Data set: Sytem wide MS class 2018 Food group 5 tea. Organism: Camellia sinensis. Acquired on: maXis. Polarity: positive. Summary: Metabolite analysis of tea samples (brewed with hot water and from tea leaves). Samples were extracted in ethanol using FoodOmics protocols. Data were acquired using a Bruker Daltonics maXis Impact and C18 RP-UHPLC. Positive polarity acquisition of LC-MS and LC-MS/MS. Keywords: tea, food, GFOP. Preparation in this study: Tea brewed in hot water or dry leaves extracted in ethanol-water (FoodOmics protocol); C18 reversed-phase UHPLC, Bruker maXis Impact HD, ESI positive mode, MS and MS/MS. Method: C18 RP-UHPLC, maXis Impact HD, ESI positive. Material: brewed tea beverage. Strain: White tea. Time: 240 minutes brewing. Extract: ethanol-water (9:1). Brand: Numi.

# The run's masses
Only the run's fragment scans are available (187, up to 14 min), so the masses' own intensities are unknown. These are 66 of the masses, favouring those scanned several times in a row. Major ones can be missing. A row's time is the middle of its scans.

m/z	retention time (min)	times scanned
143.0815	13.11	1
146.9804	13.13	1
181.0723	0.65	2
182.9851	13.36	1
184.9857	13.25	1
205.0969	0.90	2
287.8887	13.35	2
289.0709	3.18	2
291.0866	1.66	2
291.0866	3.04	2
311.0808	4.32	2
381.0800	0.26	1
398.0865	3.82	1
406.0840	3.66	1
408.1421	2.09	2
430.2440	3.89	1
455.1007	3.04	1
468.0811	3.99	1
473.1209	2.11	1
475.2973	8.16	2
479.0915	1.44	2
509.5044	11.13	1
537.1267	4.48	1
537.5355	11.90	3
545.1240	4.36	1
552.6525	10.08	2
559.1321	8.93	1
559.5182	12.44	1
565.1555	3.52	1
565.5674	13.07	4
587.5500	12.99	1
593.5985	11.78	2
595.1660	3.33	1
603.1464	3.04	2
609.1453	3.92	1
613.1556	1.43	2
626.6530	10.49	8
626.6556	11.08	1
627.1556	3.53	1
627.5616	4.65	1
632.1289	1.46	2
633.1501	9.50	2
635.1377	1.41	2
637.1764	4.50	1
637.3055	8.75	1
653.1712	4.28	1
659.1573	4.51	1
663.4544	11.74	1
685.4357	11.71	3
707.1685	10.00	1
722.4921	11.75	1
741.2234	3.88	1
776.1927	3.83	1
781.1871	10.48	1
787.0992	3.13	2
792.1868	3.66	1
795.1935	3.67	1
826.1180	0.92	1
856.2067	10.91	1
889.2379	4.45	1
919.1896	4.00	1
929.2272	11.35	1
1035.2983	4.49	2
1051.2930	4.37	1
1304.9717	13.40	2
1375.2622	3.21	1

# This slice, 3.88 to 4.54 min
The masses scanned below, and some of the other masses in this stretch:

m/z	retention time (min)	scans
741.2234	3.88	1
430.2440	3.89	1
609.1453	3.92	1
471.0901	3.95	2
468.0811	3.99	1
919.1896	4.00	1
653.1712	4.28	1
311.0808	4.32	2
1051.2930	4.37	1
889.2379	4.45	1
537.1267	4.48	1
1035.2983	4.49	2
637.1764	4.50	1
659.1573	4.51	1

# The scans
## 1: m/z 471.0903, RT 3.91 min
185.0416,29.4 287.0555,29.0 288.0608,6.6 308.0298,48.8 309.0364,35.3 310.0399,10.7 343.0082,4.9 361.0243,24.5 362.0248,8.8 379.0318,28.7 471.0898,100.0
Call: [M+Na]+ of C21H20O11; probably Kaempferol-3-O-glucoside, O=c1c(OC2OC(CO)C(O)C(O)C2O)c(-c2ccc(O)cc2)oc2cc(O)cc(O)c12 or a near isomer. Class: Flavonoids.
Possible structures for C21H20O11 [M+Na]+ (probability):
Kaempferol-3-O-glucoside, O=c1c(OC2OC(CO)C(O)C(O)C2O)c(-c2ccc(O)cc2)oc2cc(O)cc(O)c12, p=0.40
O=c1cc2oc(-c3ccc(O)c(O)c3)c(OC3OC(CO)C(O)C(O)C3O)cc-2c(O)c1, p=0.09
O=c1c(OCC2OC(O)C(O)C(O)C2O)c(-c2ccc(O)cc2)oc2cc(O)cc(O)c12, p=0.05
something else, p=0.46
Annotated peaks:
185.0416 C6H10NaO5+
287.0555 C15H11O6+
308.0298 C15H9NaO6+•
309.0364 C15H10NaO6+
471.0898 C21H20NaO11+ (precursor)

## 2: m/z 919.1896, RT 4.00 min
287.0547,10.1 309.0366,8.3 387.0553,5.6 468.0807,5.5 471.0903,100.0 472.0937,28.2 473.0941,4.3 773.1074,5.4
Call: Elutes with scan 1, and together they fit one molecule, C21H20O11, as [M+Na]+ there and [2M+Na]+ here. The ion is then C42H40NaO22+.
Annotated peaks:
287.0547 C15H11O6+
309.0366 C15H10NaO6+
387.0553 C15H15O12+
471.0903 C21H20NaO11+

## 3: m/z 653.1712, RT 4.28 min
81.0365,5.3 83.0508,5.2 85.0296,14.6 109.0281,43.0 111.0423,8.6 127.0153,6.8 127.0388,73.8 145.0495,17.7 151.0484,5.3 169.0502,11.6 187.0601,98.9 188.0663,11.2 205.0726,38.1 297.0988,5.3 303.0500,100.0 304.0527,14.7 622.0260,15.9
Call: Likely formula C29H32O17 ([M+H]+, ion C29H33O17+). Class: Flavonoids.
Possible structures for C29H32O17 [M+H]+ (probability):
CC(=O)OCC1OC(OC2C(C)OC(Oc3c(-c4ccc(O)c(O)c4)oc4cc(O)cc(O)c4c3=O)C(O)C2O)C(O)C(O)C1O, p=0.11
something else, p=0.89
Annotated peaks:
109.0281 C6H5O2+
127.0388 C6H7O3+
145.0495 C6H9O4+
169.0502 C8H9O4+
187.0601 C8H11O5+
303.0500 C15H11O7+

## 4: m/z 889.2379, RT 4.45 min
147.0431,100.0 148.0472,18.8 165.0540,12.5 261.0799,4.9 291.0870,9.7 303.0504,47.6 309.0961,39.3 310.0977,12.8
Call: Ion formula C41H45O22+; adduct and structure open. Class: Flavonoids.
Annotated peaks:
147.0431 C9H7O2+
165.0540 C9H9O3+
291.0870 C15H15O6+
303.0504 C15H11O7+
309.0961 C15H17O7+

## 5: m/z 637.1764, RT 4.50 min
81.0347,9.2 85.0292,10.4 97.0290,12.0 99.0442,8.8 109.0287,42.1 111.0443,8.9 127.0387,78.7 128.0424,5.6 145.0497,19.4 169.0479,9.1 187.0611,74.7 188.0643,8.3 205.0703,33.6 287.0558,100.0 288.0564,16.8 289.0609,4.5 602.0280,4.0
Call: Likely formula C29H32O16 ([M+H]+, ion C29H33O16+).
Annotated peaks:
85.0292 C4H5O2+
97.0290 C5H5O2+
99.0442 C5H7O2+
109.0287 C6H5O2+
111.0443 C6H7O2+
127.0387 C6H7O3+
145.0497 C6H9O4+
205.0703 C8H13O6+
287.0558 C15H11O6+

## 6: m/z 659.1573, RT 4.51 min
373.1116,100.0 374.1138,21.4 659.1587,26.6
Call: Appears at about the same time as scan 5, and together they fit one molecule, C29H32O16, as [M+H]+ there and [M+Na]+ here. [M+Na]+ of C29H32O16; a weak lead is CC(=O)OC1C(O)C(CO)OC(Oc2c(-c3ccc(O)cc3)oc3cc(O)cc(O)c3c2=O)C1OC1OC(C)C(O)C(O)C1O or something close to it. Class: Flavonoids.

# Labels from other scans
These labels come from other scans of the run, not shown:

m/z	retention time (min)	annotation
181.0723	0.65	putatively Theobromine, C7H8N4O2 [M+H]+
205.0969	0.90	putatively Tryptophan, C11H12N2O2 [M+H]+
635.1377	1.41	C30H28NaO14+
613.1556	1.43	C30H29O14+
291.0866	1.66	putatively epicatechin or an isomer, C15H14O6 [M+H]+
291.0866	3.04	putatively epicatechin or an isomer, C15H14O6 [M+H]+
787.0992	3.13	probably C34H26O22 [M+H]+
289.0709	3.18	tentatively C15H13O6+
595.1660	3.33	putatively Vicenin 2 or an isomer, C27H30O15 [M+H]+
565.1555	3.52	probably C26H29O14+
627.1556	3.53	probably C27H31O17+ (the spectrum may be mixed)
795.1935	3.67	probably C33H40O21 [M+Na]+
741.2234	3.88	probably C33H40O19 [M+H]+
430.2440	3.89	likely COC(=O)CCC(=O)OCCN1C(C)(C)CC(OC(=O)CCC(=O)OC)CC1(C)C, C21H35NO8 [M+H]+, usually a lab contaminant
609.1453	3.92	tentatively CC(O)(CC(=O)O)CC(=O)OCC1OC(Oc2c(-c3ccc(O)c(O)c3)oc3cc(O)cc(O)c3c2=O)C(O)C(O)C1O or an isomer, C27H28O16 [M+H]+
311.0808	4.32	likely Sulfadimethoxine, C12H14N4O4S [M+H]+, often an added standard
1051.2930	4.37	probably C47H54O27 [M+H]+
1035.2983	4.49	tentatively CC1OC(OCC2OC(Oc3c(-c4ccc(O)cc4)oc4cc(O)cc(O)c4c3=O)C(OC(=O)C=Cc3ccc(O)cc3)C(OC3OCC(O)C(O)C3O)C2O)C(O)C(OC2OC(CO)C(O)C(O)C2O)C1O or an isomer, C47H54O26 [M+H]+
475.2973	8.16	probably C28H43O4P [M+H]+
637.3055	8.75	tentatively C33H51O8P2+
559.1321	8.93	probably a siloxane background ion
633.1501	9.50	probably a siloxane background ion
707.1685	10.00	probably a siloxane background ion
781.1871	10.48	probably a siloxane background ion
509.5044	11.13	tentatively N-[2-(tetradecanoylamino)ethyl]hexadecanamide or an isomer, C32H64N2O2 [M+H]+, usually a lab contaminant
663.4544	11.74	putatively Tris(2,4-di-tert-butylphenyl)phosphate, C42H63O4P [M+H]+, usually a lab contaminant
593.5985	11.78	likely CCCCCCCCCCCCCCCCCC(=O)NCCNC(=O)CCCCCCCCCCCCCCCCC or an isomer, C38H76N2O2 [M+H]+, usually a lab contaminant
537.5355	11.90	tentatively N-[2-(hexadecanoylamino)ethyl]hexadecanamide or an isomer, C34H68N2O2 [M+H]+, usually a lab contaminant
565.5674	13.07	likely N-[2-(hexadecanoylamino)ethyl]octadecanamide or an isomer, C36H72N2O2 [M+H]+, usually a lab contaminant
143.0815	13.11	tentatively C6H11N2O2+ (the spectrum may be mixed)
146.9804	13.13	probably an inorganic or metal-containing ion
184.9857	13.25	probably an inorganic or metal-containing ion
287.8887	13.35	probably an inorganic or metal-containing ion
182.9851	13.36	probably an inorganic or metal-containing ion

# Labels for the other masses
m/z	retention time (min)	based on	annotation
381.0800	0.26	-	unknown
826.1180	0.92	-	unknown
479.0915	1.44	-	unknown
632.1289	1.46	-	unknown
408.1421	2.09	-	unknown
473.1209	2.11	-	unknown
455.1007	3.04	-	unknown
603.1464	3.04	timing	probably [2M+Na]+ of the molecule that gives 291.0866 (putatively epicatechin or an isomer)
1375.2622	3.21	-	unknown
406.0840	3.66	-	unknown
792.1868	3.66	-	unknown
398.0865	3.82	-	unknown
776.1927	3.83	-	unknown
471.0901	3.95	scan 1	likely Kaempferol-3-O-glucoside or an isomer, C21H20O11 [M+Na]+
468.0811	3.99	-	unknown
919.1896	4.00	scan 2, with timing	probably [2M+Na]+ of the molecule that gives 471.0901 (likely Kaempferol-3-O-glucoside or an isomer)
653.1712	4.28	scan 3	probably C29H32O17 [M+H]+
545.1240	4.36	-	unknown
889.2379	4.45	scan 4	C41H45O22+
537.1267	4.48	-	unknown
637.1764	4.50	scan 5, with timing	probably [M+H]+ of the molecule that gives 659.1573 (C29H32O16)
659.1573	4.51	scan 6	tentatively CC(=O)OC1C(O)C(CO)OC(Oc2c(-c3ccc(O)cc3)oc3cc(O)cc(O)c3c2=O)C1OC1OC(C)C(O)C(O)C1O or an isomer, C29H32O16 [M+Na]+
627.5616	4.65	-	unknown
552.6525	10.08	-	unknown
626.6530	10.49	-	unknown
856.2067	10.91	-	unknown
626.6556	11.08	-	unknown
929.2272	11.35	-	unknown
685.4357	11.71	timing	probably [M+Na]+ of the molecule that gives 663.4544 (putatively Tris(2,4-di-tert-butylphenyl)phosphate), usually a lab contaminant
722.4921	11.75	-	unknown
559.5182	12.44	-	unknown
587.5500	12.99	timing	probably [M+Na]+ of the molecule that gives 565.5674 (likely N-[2-(hexadecanoylamino)ethyl]octadecanamide or an isomer), usually a lab contaminant
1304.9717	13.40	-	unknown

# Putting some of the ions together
- At 3.04 min, 2 masses probably come from one molecule, putatively epicatechin or an isomer (C15H14O6): 291.0866 [M+H]+ and 603.1464 [2M+Na]+.
- At 3.95 min, 2 masses probably come from one molecule, likely Kaempferol-3-O-glucoside or an isomer (C21H20O11): 471.0901 [M+Na]+ and 919.1896 [2M+Na]+.
- At 4.51 min, 2 masses probably come from one molecule, tentatively CC(=O)OC1C(O)C(CO)OC(Oc2c(-c3ccc(O)cc3)oc3cc(O)cc(O)c3c2=O)C1OC1OC(C)C(O)C(O)C1O or an isomer (C29H32O16): 659.1573 [M+Na]+ and 637.1764 [M+H]+.
- At 11.74 min, 2 masses probably come from one molecule, putatively Tris(2,4-di-tert-butylphenyl)phosphate (C42H63O4P), usually a lab contaminant: 663.4544 [M+H]+ and 685.4357 [M+Na]+.
- At 13.07 min, 2 masses probably come from one molecule, likely N-[2-(hexadecanoylamino)ethyl]octadecanamide or an isomer (C36H72N2O2), usually a lab contaminant: 565.5674 [M+H]+ and 587.5500 [M+Na]+.